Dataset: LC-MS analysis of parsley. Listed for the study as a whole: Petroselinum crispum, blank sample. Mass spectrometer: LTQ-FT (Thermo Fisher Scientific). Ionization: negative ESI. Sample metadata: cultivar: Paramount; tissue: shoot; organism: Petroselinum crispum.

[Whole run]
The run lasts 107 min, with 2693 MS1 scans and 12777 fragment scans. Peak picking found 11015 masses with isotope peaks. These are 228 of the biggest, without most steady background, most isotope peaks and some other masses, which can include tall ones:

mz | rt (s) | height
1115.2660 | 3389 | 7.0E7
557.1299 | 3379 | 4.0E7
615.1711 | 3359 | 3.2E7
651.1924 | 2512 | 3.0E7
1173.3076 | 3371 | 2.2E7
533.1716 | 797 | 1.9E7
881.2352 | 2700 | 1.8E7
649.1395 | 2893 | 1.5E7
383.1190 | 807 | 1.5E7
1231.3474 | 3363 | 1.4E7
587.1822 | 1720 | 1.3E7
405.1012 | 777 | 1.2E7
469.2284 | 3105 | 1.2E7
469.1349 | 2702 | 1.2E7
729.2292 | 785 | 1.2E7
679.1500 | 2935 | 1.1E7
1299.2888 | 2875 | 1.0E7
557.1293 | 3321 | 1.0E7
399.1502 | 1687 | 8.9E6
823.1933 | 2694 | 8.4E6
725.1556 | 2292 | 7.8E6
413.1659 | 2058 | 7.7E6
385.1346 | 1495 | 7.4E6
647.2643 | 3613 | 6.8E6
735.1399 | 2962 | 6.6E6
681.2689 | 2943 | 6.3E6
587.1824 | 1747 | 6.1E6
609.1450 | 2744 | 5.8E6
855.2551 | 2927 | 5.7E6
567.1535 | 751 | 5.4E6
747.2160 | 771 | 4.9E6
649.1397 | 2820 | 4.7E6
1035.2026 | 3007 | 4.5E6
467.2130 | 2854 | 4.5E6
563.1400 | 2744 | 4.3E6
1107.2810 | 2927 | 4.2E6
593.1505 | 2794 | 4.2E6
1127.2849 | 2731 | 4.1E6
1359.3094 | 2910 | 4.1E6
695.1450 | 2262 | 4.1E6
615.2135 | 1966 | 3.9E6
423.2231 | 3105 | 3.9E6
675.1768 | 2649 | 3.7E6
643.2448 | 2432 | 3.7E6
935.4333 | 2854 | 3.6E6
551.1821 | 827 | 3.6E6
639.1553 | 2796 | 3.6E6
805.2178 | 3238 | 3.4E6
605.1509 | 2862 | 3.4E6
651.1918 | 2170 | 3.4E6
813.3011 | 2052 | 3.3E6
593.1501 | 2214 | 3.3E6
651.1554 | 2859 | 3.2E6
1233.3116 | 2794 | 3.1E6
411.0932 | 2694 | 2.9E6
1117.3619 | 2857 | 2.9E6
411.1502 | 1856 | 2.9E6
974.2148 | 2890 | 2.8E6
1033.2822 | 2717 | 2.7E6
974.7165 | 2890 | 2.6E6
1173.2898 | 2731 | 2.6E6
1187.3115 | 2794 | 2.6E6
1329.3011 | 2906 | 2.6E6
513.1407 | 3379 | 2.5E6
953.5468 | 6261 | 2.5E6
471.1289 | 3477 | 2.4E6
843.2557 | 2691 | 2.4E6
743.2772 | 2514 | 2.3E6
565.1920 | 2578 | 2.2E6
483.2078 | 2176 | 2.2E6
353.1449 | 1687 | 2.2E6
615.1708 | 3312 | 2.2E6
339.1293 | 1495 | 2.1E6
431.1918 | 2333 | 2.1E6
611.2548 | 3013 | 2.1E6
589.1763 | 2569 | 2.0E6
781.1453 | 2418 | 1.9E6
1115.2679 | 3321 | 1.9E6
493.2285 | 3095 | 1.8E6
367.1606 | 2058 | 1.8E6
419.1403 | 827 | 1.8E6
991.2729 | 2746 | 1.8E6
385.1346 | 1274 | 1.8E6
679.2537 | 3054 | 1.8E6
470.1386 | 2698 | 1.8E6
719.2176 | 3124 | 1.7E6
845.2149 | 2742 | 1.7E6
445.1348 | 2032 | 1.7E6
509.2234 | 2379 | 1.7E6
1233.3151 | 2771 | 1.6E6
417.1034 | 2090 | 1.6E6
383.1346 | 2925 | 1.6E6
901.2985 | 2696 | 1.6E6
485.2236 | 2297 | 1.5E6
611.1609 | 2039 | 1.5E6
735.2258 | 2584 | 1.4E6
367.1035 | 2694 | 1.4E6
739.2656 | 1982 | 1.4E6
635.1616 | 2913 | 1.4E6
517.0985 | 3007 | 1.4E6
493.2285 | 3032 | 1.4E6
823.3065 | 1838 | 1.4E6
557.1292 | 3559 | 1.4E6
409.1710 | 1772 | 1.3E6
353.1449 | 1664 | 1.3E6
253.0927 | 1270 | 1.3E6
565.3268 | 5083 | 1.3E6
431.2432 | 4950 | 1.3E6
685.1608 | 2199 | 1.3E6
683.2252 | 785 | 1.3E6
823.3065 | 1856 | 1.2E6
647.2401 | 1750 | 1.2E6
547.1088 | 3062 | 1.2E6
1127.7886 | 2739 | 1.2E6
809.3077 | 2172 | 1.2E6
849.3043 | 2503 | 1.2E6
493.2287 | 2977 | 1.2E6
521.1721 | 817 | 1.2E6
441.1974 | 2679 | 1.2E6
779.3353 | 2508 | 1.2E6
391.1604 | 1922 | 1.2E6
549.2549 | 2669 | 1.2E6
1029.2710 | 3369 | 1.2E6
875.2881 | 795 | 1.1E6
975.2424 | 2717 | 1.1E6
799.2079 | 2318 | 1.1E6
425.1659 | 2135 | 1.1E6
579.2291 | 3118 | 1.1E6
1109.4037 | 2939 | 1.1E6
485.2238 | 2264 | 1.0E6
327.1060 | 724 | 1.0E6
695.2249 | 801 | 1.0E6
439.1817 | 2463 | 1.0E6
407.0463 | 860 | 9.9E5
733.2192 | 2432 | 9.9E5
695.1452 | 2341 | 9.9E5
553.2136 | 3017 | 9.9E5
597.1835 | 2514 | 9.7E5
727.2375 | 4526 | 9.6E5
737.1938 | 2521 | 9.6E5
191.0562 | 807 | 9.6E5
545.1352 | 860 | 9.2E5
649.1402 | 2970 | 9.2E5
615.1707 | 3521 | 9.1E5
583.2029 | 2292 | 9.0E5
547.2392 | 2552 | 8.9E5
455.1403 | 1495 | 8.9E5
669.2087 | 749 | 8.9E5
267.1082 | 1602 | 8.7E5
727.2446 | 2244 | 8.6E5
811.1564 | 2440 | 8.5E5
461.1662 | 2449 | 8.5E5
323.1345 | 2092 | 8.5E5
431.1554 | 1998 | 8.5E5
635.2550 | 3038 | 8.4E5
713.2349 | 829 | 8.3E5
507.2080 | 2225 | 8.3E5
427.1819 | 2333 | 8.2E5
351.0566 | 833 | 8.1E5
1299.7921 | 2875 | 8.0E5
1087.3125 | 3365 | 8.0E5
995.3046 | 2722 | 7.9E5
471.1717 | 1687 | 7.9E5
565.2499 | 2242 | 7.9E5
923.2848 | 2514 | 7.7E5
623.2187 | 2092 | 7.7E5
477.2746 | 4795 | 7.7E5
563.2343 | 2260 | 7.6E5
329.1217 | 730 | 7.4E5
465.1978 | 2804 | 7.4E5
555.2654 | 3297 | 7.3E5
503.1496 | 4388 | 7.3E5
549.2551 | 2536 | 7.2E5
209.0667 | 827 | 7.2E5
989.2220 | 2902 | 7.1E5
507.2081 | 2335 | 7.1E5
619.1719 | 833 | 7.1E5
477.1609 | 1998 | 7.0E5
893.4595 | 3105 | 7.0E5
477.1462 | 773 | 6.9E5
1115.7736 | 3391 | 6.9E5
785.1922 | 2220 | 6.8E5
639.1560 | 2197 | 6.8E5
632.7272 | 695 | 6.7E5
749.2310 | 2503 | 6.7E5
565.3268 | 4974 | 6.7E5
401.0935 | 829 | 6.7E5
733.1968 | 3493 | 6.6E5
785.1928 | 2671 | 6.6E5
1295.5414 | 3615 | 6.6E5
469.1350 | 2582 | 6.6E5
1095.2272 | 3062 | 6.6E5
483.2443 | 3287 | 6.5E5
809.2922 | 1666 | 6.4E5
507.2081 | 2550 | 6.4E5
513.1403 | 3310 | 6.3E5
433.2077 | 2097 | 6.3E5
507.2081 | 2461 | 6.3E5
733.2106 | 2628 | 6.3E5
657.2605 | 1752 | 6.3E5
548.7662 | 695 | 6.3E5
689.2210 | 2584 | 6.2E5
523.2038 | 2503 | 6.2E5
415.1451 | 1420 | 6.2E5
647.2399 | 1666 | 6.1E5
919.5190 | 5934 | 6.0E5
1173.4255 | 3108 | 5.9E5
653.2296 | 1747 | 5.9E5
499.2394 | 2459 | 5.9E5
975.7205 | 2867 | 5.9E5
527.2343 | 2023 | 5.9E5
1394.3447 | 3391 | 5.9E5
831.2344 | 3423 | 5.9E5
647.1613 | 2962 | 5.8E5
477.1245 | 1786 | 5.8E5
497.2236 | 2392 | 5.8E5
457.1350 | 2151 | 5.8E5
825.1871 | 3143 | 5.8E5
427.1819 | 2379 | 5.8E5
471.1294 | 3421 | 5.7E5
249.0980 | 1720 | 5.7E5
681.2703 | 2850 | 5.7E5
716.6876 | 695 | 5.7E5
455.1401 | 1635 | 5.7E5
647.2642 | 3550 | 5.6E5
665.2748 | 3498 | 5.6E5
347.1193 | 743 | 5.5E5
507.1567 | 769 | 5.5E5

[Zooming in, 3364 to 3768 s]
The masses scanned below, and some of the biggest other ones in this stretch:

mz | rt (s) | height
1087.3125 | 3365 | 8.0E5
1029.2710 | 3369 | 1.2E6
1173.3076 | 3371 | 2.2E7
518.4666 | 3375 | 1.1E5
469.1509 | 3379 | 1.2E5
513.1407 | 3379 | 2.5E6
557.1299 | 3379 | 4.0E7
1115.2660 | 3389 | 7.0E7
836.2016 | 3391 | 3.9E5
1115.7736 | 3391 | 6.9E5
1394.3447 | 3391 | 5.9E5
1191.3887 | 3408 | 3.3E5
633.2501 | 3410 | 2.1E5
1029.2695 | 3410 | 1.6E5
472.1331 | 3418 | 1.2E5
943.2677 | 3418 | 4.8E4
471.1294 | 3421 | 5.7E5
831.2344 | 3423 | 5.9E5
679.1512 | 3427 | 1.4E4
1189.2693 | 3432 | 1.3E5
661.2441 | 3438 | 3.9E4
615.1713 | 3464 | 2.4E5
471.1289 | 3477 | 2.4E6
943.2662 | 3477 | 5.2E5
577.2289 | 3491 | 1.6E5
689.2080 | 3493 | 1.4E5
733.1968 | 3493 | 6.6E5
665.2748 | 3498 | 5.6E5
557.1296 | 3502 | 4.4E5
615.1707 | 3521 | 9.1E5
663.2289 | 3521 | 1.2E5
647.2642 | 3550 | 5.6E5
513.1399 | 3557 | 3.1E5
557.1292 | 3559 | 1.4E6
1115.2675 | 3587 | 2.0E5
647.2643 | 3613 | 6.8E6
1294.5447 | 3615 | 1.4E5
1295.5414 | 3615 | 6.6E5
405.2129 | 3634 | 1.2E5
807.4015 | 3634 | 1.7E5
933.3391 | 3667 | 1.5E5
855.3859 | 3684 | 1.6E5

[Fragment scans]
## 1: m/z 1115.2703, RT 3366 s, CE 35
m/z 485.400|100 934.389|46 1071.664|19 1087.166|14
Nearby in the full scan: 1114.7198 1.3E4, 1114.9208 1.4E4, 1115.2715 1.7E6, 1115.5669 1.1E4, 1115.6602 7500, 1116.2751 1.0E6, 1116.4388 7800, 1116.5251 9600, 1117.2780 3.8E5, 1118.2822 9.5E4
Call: Best ion formula, uncertain: C54H51O26-. A better scan would help confirm this. Some main peaks are unassigned, so the spectrum may be mixed.

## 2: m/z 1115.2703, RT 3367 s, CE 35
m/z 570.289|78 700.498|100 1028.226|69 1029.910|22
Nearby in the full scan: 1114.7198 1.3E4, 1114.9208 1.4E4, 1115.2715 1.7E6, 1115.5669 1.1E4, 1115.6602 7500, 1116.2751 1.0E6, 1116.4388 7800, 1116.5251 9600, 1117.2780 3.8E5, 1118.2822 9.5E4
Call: Best ion formula, uncertain: C54H51O26-. A better scan would help confirm this. Some main peaks are unassigned, so the spectrum may be mixed.

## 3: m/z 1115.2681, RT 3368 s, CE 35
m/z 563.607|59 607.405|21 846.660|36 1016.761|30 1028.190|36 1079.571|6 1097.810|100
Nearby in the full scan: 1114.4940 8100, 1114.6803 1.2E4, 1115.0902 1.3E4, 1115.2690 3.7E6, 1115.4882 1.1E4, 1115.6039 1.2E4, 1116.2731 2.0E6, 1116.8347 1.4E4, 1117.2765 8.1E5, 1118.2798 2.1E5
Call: Best ion formula, uncertain: C54H51O26-. A better scan would help confirm this. Some main peaks are unassigned, so the spectrum may be mixed.

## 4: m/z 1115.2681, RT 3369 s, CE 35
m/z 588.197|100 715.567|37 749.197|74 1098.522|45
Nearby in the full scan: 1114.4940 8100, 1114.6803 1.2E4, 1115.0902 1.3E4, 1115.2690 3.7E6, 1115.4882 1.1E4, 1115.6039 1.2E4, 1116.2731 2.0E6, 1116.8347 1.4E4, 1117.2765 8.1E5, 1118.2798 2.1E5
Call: Best ion formula, uncertain: C54H51O26-. A better scan would help confirm this. Some main peaks are unassigned, so the spectrum may be mixed.

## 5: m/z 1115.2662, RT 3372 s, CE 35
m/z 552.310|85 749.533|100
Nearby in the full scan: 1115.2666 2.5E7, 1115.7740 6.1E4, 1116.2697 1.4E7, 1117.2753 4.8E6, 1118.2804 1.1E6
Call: Best ion formula, uncertain: C54H51O26-. A better scan would help confirm this. Some main peaks are unassigned, so the spectrum may be mixed.

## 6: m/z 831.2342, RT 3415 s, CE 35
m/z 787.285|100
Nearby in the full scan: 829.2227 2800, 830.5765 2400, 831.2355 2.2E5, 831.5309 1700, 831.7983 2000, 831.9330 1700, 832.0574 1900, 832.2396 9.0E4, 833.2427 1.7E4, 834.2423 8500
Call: Best ion formula, uncertain: C39H43O20-. A better scan would help confirm this. Some main peaks are unassigned, so the spectrum may be mixed.

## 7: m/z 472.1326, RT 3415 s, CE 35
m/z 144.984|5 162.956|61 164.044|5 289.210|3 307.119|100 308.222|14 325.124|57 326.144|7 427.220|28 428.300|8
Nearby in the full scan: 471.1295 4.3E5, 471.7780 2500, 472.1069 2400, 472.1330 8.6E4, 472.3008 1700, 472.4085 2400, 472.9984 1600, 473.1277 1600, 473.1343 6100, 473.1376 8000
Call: Tentatively O=C(C=Cc1ccc(O)cc1)OCC1OC(OC(=O)C=Cc2ccc(O)cc2)C(O)C(O)C1O or a related isomer (C24H24O10, [M-H]-). What was isolated is the M+1 isotope of that ion. Confidence 0.55.

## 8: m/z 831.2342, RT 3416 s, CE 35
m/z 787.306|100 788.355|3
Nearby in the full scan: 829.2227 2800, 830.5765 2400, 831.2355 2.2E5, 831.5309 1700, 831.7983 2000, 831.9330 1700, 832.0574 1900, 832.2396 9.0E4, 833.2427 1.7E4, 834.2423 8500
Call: Best ion formula, uncertain: C39H43O20-. A better scan would help confirm this. Some main peaks are unassigned, so the spectrum may be mixed.

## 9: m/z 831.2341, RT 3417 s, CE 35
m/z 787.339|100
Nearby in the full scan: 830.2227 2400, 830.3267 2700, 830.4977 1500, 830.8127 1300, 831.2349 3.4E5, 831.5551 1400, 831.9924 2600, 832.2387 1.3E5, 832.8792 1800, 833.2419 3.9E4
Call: Best ion formula, uncertain: C39H43O20-. A better scan would help confirm this. Some main peaks are unassigned, so the spectrum may be mixed.

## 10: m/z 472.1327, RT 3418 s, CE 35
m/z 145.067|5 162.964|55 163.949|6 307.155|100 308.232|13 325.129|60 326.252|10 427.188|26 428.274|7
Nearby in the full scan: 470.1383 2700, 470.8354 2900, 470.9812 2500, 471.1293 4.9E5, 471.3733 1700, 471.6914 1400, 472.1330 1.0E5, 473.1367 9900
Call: The ion is C24H23O10-. What was isolated is the M+1 isotope of that ion.

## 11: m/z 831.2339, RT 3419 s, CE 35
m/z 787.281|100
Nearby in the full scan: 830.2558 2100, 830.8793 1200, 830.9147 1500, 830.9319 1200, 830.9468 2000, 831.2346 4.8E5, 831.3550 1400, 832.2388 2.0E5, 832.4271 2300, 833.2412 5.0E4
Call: Best ion formula, uncertain: C39H43O20-. A better scan would help confirm this. Some main peaks are unassigned, so the spectrum may be mixed.

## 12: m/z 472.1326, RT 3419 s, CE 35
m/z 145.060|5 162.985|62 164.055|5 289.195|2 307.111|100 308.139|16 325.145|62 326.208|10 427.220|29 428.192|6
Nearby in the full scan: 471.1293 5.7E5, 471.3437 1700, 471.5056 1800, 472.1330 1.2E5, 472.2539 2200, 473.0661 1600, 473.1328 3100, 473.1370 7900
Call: Best ion formula, uncertain: C24H23O10-. What was isolated is the M+1 isotope of that ion.

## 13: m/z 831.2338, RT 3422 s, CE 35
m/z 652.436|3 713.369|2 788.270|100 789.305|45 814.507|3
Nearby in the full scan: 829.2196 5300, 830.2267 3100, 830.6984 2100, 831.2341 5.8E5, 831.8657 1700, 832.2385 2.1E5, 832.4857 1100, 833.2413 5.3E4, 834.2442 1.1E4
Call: Best ion formula, uncertain: C39H43O20-. A better scan would help confirm this. Some main peaks are unassigned, so the spectrum may be mixed.

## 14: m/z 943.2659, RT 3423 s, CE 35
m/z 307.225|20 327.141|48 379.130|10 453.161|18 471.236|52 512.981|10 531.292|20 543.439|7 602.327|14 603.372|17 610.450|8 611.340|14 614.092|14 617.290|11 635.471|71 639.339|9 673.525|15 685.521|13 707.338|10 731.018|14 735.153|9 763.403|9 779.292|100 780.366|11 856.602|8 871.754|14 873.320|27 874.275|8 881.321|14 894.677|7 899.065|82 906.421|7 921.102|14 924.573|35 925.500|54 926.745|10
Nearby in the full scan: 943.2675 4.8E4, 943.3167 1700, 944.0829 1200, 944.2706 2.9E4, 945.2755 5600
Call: Best ion formula, uncertain: C48H47O20-. A better scan would help confirm this. Some main peaks are unassigned, so the spectrum may be mixed.

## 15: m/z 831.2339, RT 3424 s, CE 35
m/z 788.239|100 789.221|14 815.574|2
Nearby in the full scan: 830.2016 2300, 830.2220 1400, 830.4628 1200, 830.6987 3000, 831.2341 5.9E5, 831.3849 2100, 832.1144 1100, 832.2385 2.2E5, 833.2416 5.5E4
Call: Best ion formula, uncertain: C39H43O20-. A better scan would help confirm this. Some main peaks are unassigned, so the spectrum may be mixed.

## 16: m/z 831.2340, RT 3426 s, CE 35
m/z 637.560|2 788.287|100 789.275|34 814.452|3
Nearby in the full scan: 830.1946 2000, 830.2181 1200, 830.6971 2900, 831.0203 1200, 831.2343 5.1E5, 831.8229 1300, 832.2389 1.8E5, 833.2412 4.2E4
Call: Best ion formula, uncertain: C39H43O20-. A better scan would help confirm this. Some main peaks are unassigned, so the spectrum may be mixed.

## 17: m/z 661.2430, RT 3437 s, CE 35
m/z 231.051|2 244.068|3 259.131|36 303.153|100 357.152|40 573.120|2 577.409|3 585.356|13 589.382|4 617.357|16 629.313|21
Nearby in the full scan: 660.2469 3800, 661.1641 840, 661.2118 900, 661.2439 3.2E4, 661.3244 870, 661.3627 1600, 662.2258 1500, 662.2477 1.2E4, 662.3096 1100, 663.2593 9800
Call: Candidate ion formulas, none certain: C32H41N2O11S- 0.15. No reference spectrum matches.

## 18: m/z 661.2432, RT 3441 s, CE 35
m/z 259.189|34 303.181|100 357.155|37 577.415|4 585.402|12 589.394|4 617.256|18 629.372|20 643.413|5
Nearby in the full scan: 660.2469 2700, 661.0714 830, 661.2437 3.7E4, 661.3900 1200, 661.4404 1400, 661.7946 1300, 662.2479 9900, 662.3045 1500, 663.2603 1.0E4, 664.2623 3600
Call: No formula scored well. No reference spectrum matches.

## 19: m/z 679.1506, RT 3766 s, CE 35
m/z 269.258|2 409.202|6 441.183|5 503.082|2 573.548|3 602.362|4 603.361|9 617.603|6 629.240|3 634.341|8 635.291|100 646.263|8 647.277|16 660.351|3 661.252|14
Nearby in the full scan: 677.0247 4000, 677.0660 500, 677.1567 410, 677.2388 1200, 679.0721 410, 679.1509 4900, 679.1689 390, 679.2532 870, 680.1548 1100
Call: Best ion formula, uncertain: C30H31O18-. A better scan would help confirm this. Some main peaks are unassigned, so the spectrum may be mixed.

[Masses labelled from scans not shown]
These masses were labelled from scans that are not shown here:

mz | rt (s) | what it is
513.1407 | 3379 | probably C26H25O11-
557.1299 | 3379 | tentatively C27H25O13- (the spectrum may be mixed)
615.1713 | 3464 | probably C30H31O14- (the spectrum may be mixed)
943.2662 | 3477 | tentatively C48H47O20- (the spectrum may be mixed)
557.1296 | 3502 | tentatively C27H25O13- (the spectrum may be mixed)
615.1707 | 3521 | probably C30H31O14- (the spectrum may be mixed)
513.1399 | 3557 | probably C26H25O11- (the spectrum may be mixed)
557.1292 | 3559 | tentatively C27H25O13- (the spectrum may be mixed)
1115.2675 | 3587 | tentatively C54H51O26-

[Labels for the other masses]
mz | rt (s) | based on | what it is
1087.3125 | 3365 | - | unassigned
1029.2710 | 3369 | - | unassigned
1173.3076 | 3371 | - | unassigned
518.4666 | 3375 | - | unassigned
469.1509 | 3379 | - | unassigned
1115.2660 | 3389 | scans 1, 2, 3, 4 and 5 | tentatively C54H51O26- (the spectrum may be mixed)
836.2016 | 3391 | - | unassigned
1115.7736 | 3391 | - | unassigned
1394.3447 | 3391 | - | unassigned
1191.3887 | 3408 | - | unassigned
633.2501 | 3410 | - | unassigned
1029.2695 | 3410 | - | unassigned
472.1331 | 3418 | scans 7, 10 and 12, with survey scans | probably an isotope peak of 471.1294
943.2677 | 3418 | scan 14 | tentatively C48H47O20- (the spectrum may be mixed)
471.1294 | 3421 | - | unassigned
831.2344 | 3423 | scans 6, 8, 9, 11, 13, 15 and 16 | tentatively C39H43O20- (the spectrum may be mixed)
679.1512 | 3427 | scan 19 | tentatively C30H31O18- (the spectrum may be mixed)
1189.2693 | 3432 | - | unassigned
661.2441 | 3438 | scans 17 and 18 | unassigned
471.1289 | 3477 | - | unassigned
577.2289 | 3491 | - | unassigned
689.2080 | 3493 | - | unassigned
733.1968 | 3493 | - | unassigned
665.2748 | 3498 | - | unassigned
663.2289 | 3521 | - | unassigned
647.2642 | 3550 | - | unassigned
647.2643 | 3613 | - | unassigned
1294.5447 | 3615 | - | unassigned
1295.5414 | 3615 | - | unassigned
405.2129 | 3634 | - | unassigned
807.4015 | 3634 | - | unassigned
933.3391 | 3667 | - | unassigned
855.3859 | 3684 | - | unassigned